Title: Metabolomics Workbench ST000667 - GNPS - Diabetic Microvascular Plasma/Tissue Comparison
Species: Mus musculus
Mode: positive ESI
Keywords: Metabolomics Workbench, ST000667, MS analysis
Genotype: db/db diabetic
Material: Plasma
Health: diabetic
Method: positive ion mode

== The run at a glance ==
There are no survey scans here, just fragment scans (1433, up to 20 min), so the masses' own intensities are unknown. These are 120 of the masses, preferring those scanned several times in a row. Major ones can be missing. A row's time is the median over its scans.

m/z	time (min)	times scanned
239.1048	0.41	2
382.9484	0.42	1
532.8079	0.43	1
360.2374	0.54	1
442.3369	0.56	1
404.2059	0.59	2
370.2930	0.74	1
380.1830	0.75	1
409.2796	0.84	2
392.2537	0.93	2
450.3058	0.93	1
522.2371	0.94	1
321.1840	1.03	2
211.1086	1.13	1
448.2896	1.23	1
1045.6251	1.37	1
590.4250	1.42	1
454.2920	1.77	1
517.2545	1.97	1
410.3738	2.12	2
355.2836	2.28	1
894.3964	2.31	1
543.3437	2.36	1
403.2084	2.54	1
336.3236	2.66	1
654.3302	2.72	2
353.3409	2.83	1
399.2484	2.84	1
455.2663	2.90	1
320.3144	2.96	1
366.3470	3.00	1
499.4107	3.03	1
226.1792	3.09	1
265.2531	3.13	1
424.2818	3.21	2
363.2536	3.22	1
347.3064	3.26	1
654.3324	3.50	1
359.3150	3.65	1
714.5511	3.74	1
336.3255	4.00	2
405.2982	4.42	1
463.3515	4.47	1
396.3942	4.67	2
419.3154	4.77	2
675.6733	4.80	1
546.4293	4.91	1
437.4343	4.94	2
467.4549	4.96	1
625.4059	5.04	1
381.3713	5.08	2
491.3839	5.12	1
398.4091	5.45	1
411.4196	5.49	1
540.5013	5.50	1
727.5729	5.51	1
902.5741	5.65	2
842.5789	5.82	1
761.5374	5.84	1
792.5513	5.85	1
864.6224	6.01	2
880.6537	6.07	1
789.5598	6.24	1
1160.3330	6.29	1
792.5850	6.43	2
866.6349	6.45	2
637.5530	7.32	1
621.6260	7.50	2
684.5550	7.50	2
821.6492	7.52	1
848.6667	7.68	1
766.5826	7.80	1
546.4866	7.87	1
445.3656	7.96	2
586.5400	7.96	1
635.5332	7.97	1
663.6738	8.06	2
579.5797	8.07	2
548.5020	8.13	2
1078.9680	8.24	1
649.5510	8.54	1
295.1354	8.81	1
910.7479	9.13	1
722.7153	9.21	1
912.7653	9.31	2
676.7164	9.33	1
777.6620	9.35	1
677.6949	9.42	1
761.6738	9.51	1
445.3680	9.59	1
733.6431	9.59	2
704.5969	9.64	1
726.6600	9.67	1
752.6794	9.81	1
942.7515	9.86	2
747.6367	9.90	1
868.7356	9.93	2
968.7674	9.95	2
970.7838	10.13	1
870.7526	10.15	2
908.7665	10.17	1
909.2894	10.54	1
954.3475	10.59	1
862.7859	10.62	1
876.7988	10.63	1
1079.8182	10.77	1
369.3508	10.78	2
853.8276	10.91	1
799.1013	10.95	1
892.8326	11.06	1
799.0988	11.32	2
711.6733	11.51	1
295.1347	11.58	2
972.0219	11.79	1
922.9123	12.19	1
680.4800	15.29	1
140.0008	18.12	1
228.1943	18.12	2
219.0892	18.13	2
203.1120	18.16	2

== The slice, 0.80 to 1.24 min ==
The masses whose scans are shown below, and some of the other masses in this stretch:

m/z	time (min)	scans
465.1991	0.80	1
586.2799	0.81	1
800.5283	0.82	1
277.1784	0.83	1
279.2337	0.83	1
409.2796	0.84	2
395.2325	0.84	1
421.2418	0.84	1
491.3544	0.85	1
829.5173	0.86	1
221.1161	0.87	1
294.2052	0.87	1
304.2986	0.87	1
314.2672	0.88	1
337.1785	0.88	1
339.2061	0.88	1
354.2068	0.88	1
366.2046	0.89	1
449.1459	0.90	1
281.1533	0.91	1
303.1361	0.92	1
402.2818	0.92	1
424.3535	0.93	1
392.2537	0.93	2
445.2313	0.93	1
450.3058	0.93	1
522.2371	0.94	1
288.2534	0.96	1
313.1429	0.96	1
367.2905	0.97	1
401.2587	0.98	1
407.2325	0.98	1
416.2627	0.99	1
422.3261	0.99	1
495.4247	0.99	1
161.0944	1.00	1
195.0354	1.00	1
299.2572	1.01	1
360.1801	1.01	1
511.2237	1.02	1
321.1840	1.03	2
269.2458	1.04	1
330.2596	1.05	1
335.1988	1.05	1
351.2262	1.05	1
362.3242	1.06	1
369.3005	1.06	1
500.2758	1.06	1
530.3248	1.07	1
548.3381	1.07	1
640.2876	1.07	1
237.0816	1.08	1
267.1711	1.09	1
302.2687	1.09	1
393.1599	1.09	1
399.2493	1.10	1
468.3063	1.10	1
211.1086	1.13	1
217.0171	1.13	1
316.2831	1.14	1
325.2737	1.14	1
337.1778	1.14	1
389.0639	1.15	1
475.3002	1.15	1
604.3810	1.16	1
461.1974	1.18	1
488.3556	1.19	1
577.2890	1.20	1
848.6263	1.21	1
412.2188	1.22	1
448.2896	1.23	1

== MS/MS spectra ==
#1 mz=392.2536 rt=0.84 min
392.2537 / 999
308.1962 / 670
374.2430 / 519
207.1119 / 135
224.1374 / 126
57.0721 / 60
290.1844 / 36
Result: Ion formula probably C21H34N3O4+. (p = 0.75).
Peak assignments:
  207.1119: C11H15N2O2+
  308.1962: C16H26N3O3+ (loss of C5H8O)
  374.2430: C21H32N3O3+ (loss of H2O)
  392.2537: C21H34N3O4+ (precursor)

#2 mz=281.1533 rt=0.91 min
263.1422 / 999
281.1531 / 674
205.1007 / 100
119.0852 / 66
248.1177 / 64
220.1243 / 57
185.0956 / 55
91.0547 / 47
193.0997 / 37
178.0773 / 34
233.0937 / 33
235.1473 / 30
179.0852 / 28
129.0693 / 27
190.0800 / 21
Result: Likely formula C19H20O2 ([M+H]+, ion C19H21O2+). (p = 0.93).
Peak assignments:
  91.0547: C7H7+
  119.0852: C9H11+
  185.0956: C13H13O+ (loss of C6H8O)
  205.1007: C16H13+ (loss of C3H8O2)
  263.1422: C19H19O+ (loss of H2O)
  281.1531: C19H21O2+ (precursor)

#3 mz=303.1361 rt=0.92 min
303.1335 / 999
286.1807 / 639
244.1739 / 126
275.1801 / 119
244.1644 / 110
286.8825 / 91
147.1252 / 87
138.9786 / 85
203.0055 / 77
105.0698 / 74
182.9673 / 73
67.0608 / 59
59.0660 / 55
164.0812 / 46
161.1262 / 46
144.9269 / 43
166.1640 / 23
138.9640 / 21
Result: Elutes with scan 2, and the two masses fit one molecule, C19H20O2, as [M+H]+ there and [M+Na]+ here. That would make the ion C19H20NaO2+.

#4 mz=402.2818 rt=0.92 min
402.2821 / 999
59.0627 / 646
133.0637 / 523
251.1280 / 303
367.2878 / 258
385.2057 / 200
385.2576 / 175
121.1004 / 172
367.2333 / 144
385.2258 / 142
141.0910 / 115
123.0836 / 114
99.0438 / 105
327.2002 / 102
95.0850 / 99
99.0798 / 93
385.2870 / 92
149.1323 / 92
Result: Losses from the precursor: NH3 to 385.2576. Low-mass fragments fit 149.1323 C11H17+, 121.1004 C9H13+, 95.0850 C7H11+. No formula scored well. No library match.

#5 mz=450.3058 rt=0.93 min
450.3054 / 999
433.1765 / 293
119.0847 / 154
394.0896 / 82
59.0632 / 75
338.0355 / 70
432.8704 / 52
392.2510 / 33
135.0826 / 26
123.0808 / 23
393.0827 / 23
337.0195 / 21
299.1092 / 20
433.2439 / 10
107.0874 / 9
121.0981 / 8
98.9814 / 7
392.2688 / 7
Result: Ion formula probably C23H40N5O4+. Another ion of the same compound would help confirm this.

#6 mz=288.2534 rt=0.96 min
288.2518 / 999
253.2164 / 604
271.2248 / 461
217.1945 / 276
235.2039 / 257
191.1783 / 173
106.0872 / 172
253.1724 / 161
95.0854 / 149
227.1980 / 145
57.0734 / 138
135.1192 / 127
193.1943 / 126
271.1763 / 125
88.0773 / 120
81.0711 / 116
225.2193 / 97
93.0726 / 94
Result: The ion is C16H34NO3+.

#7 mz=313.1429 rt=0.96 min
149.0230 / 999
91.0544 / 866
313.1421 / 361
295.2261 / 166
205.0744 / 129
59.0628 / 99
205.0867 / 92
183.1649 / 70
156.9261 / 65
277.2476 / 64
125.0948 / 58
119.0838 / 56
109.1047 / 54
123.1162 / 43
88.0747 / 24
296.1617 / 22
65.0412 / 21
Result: [M+H]+ of C19H20O4; probably Benzyl butyl phthalate, CCCCOC(=O)c1ccccc1C(=O)OCc1ccccc1 or a near isomer. (p = 0.80). Likely class: Benzene and substituted derivatives. A better scan would help confirm this.
Peak assignments:
  91.0544: C7H7+
  123.1162: C9H15+
  149.0230: C8H5O3+
  205.0867: C12H13O3+
  313.1421: C19H21O4+ (precursor)

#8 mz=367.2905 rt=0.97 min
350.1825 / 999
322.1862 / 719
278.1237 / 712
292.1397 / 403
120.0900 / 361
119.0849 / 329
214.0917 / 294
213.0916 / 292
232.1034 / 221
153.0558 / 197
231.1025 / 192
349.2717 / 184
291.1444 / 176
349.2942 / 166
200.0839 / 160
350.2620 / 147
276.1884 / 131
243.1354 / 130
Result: Low-mass fragments fit 119.0849 C9H11+. No formula scored well. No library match.

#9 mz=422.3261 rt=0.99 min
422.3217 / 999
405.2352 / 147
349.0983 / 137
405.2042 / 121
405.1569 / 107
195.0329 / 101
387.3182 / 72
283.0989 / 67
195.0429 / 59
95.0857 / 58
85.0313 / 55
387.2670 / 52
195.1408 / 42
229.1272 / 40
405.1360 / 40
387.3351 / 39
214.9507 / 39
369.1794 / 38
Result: Low-mass fragments fit 95.0857 C7H11+. No formula scored well. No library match.

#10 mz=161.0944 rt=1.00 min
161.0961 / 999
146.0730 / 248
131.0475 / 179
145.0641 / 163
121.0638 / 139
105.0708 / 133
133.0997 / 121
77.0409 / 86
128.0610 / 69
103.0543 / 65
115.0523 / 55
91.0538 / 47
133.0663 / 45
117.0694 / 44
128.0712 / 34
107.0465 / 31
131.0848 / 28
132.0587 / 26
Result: The ion is C11H13O+. (p = 1.00).
Peak assignments:
  91.0538: C7H7+ (loss of C4H6O)
  103.0543: C8H7+ (loss of C3H6O)
  105.0708: C8H9+ (loss of C3H4O)
  117.0694: C9H9+ (loss of C2H4O)
  121.0638: C8H9O+ (loss of C3H4)
  131.0848: C10H11+ (loss of CH2O)
  145.0641: C10H9O+ (loss of CH4)
  146.0730: C10H10O+•
  161.0961: C11H13O+ (precursor)

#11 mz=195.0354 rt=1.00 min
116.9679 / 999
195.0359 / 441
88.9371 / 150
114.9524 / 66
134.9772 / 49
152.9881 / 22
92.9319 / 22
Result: Likely inorganic or metal-containing ion. (p = 0.80)

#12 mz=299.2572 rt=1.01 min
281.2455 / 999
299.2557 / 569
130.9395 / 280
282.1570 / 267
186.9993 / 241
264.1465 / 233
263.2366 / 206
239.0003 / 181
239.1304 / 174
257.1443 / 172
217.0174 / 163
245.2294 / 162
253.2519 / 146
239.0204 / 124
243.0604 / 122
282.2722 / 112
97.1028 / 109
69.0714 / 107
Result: Losses from the precursor: 2 H2O to 263.2366, CH2O2 to 253.2519. No formula scored well. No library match.

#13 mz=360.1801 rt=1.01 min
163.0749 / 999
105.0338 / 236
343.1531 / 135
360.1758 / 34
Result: Tentatively Di(propylene glycol) dibenzoate, CC(COCC(C)OC(=O)c1ccccc1)OC(=O)c1ccccc1 or a related isomer (C20H22O5, [M+NH4]+). (p = 0.58).
Structure candidates for C20H22O5 [M+NH4]+, most likely first:
  Di(propylene glycol) dibenzoate, CC(COCC(C)OC(=O)c1ccccc1)OC(=O)c1ccccc1 0.40
  3-(3-benzoyloxypropoxy)propyl benzoate, O=C(OCCCOCCCOC(=O)c1ccccc1)c1ccccc1 0.08
  2-(2-benzoyloxypropoxy)propyl benzoate, CC(COC(=O)c1ccccc1)OCC(C)OC(=O)c1ccccc1 0.04
  2-(1-benzoyloxypropan-2-yloxy)propyl benzoate, CC(COC(=O)c1ccccc1)OC(C)COC(=O)c1ccccc1 0.03
  not listed 0.45
Peak assignments:
  105.0338: C7H5O+
  163.0749: C10H11O2+
  343.1531: C20H23O5+ (loss of NH3)

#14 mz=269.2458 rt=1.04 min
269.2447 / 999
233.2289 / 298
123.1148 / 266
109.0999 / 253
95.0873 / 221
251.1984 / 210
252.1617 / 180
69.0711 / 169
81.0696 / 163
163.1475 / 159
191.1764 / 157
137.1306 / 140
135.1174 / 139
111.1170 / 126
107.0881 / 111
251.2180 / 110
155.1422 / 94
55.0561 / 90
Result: Low-mass fragments fit 111.1170 C8H15+, 81.0696 C6H9+. No formula scored well. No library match.

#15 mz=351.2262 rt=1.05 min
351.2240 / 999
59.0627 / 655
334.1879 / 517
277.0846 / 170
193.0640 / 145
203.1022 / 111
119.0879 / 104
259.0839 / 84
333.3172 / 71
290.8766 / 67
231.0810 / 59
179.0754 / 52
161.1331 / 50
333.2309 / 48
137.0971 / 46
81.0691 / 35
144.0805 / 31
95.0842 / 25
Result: Low-mass fragments fit 137.0971 C9H13O+, 81.0691 C6H9+. No formula scored well. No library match.

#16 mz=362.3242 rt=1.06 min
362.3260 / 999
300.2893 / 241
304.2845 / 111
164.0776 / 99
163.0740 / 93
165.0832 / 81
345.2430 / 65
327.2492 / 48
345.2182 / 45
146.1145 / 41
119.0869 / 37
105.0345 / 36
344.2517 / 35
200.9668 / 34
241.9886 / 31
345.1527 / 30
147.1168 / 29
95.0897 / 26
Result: Ion formula probably C20H44NO4+. A better scan would help confirm this.

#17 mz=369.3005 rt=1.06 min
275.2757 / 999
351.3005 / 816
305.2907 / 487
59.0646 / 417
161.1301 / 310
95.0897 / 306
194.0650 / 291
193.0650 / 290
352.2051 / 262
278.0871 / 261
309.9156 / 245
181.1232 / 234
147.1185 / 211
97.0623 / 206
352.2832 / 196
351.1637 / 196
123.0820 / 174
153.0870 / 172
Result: No formula scored well. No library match.

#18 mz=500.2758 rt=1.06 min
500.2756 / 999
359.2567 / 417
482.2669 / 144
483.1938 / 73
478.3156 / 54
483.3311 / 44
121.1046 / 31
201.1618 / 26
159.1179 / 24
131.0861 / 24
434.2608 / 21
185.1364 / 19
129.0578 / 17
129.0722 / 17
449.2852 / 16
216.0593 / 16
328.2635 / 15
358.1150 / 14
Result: [M+H]+ of LPE 20:5, C25H42NO7P (rule-based lipid annotation). The chain is known only by its carbons and double bonds.
Peak assignments:
  131.0861: C10H11+
  159.1179: C12H15+
  359.2567: C23H35O3+
  482.2669: C25H41NO6P+ (loss of H2O)
  500.2756: C25H43NO7P+ (precursor)

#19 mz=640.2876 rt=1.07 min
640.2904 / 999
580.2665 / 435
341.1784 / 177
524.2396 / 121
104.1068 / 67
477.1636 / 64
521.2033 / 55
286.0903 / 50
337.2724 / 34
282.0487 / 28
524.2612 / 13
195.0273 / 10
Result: Losses from the precursor: C2H4O2 to 580.2665. Low-mass fragments fit 104.1068 C5H14NO+. No formula scored well. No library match.

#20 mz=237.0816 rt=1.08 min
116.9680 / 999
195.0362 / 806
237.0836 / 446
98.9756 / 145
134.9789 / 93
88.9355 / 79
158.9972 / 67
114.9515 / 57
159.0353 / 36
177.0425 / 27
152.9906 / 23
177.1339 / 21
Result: Likely inorganic or metal-containing ion. (p = 0.93)

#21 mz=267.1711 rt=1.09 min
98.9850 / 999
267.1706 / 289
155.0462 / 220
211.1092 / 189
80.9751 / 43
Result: Best structure, with high confidence: Tributyl phosphate, CCCCOP(=O)(OCCCC)OCCCC (C12H27O4P, [M+H]+). (p = 0.92). Likely class: Organic phosphoric acids and derivatives.
Structure candidates for C12H27O4P [M+H]+, most likely first:
  Tributyl phosphate, CCCCOP(=O)(OCCCC)OCCCC 0.92
  not listed 0.08
Peak assignments:
  98.9850: H4O4P+
  155.0462: C4H12O4P+
  211.1092: C8H20O4P+ (*OP(=O)(OCCCC)OCCCC)
  267.1706: C12H28O4P+ (precursor)

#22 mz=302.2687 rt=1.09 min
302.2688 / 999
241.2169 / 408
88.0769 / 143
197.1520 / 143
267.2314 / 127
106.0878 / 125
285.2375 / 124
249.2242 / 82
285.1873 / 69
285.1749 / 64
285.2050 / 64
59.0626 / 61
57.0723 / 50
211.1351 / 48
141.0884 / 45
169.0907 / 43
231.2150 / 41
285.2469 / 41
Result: The ion is C17H36NO3+.

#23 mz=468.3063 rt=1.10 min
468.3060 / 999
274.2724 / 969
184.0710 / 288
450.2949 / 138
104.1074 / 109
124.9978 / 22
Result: The ion is C22H47NO7P+. (p = 1.00). Likely class: Glycerophospholipids.
Peak assignments:
  104.1074: C5H14NO+
  274.2724: C16H36NO2+
  468.3060: C22H47NO7P+ (precursor)

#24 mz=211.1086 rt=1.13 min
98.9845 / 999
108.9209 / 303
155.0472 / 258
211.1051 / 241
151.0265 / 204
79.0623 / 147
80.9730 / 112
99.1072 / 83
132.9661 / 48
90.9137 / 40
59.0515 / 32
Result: Ion formula probably C8H20O4P+. This spectrum alone may not be enough to confirm it. (p = 0.83).
Structure candidates for C8H19O4P [M+H]+, most likely first:
  Di-n-butyl phosphate, CCCCOP(=O)(O)OCCCC 0.34
  bis(2-methylpropyl) hydrogen phosphate, CC(C)COP(=O)(O)OCC(C)C 0.07
  not listed 0.59
Peak assignments:
  80.9730: H2O3P+
  98.9845: H4O4P+
  155.0472: C4H12O4P+ (loss of C4H8)

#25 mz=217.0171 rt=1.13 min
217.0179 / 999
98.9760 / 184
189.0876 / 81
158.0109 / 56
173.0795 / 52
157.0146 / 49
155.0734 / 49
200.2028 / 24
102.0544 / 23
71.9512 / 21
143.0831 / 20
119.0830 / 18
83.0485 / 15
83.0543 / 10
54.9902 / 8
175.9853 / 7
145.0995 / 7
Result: Probably not a sample metabolite as such: iron adduct ion, FeC10H11NO+. (p = 0.55)

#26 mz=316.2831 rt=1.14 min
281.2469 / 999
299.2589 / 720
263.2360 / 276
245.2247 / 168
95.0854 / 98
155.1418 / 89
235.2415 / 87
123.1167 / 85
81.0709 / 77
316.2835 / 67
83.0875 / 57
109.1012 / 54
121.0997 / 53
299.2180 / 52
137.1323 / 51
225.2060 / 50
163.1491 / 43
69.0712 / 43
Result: Likely formula C18H34O3 ([M+NH4]+, ion C18H38NO3+). (p = 0.97). Likely class: Fatty Acyls.
Structure candidates for C18H34O3 [M+NH4]+, most likely first:
  10-Oxooctadecanoic acid, CCCCCCCCC(=O)CCCCCCCCC(=O)O 0.19
  FA 18:1+1O, CCCCCCCCC1OC1CCCCCCCC(=O)O 0.13
  9-Oxooctadecanoic acid, CCCCCCCCCC(=O)CCCCCCCC(=O)O 0.10
  8-oxo-octadecanoic acid, CCCCCCCCCCC(=O)CCCCCCC(=O)O 0.03
  12-Oxooctadecanoic acid, CCCCCCC(=O)CCCCCCCCCCC(=O)O 0.03
  not listed 0.52
Peak assignments:
  95.0854: C7H11+
  109.1012: C8H13+
  123.1167: C9H15+
  137.1323: C10H17+
  163.1491: C12H19+
  235.2415: C17H31+
  263.2360: C18H31O+ (loss of 2 H2O + NH3)
  281.2469: C18H33O2+ (loss of H2O + NH3)
  299.2589: C18H35O3+ (loss of NH3)
  316.2835: C18H38NO3+ (precursor)

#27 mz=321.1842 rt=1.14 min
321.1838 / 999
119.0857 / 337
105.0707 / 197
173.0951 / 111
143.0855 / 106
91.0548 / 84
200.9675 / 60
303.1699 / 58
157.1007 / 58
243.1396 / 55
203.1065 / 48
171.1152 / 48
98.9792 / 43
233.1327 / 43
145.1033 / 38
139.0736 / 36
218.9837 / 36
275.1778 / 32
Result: The ion is C22H25O2+. (p = 1.00).
Peak assignments:
  91.0548: C7H7+
  105.0707: C8H9+
  119.0857: C9H11+
  143.0855: C11H11+
  157.1007: C12H13+
  173.0951: C12H13O+
  203.1065: C13H15O2+
  233.1327: C18H17+ (loss of C4H8O2)
  275.1778: C21H23+ (loss of CH2O2)
  321.1838: C22H25O2+ (precursor)

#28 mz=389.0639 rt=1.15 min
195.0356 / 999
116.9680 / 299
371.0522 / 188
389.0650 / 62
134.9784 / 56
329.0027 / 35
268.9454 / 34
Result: The ion at 195.0356 would be the monomer if this is a proton-bound dimer. No formula scored well. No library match.

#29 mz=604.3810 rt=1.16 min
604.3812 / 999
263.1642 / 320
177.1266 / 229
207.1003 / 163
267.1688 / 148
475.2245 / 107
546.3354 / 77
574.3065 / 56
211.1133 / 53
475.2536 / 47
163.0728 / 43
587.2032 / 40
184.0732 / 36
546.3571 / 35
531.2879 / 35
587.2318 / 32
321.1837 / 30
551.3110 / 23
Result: Ion formula probably C34H54NO8+. (p = 0.85). Likely class: Benzene and substituted derivatives.
Peak assignments:
  177.1266: C12H17O+
  207.1003: C12H15O3+
  263.1642: C16H23O3+
  321.1837: C22H25O2+
  475.2536: C26H37NO7+•
  546.3571: C32H50O7+•
  604.3812: C34H54NO8+ (precursor)

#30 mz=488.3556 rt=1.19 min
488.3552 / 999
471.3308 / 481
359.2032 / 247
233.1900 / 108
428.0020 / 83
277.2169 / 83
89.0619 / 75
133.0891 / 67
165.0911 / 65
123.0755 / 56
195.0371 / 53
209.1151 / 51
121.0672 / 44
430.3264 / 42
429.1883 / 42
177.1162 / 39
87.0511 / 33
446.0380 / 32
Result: Likely CC(C)(C)CC(C)(C)c1ccc(OCCOCCOCCOCCOCCOCCO)cc1 (C26H46O7, [M+NH4]+). A better scan would help confirm this. (p = 0.71).
Structure candidates for C26H46O7 [M+NH4]+, most likely first:
  CC(C)(C)CC(C)(C)c1ccc(OCCOCCOCCOCCOCCOCCO)cc1 0.71
  not listed 0.29
Peak assignments:
  165.0911: C10H13O2+
  233.1900: C16H25O+ (*CCOc1ccc(C(C)(C)CC(C)(C)C)cc1)
  471.3308: C26H47O7+ (loss of NH3)
  488.3552: C26H50NO7+ (precursor)

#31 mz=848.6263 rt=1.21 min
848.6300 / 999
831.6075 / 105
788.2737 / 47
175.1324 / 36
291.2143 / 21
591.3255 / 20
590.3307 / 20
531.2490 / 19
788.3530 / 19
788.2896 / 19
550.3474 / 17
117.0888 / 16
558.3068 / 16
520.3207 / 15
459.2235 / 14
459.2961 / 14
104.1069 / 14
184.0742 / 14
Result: Low-mass fragments fit 104.1069 C5H14NO+. No formula scored well. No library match.

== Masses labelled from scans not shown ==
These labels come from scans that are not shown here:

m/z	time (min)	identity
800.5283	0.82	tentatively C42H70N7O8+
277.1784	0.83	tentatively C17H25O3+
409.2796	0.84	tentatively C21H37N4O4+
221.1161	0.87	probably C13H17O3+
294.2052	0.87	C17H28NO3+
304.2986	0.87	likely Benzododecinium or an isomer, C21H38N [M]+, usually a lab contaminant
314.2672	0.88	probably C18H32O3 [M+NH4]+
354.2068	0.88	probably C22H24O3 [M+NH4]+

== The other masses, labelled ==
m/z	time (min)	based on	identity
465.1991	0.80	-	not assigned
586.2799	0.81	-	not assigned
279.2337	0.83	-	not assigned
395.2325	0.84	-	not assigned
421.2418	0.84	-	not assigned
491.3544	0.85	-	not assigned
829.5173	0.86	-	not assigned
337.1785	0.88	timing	probably [M+H]+ of the molecule that gives 354.2068 (C22H24O3)
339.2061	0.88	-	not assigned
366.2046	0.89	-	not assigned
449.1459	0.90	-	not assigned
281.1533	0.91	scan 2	probably C19H20O2 [M+H]+
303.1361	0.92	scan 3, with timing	probably [M+Na]+ of the molecule that gives 281.1533 (C19H20O2)
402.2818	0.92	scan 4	not assigned
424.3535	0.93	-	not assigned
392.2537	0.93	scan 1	tentatively C21H34N3O4+
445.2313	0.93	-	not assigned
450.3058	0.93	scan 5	tentatively C23H40N5O4+
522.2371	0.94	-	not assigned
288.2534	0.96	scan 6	probably C16H34NO3+
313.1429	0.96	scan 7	likely Benzyl butyl phthalate or an isomer, C19H20O4 [M+H]+, usually a lab contaminant
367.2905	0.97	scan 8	not assigned
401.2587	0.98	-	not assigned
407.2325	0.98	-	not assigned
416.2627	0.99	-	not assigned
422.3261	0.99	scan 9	not assigned
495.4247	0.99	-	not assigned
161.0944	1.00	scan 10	C11H13O+
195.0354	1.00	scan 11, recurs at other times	probably an inorganic or metal-containing ion (perhaps background, or a peak's tail)
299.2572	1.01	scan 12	not assigned
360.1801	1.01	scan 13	tentatively Di(propylene glycol) dibenzoate or an isomer, C20H22O5 [M+NH4]+, usually a lab contaminant
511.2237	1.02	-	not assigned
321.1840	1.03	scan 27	C22H25O2+
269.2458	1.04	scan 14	not assigned
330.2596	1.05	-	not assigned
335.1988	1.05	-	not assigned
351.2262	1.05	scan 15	not assigned
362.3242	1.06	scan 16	tentatively C20H44NO4+
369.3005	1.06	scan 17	not assigned
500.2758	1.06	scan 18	LPE 20:5, C25H42NO7P [M+H]+
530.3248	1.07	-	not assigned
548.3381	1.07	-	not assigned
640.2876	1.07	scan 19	not assigned
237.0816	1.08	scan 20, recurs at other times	probably an inorganic or metal-containing ion (perhaps background, or a peak's tail)
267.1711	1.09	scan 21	Tributyl phosphate, C12H27O4P [M+H]+, usually a lab contaminant
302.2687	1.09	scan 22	probably C17H36NO3+
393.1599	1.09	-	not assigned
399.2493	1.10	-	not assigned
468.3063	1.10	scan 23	C22H47NO7P+
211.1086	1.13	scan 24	tentatively C8H20O4P+
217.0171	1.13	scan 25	probably an iron adduct ion
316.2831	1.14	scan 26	probably C18H34O3 [M+NH4]+
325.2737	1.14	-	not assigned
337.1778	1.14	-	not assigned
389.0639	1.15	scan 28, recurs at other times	not assigned (perhaps background, or a peak's tail)
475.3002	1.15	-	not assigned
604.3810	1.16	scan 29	tentatively C34H54NO8+
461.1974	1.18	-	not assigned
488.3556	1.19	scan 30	likely CC(C)(C)CC(C)(C)c1ccc(OCCOCCOCCOCCOCCOCCO)cc1, C26H46O7 [M+NH4]+, usually a lab contaminant
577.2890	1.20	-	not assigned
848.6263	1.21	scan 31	not assigned
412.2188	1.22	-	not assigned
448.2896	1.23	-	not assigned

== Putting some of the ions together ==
- At 0.88 min, 2 masses probably come from one molecule, C22H24O3: 354.2068 [M+NH4]+ and 337.1785 [M+H]+.
- At 0.91 min, 2 masses probably come from one molecule, C19H20O2: 281.1533 [M+H]+ and 303.1361 [M+Na]+.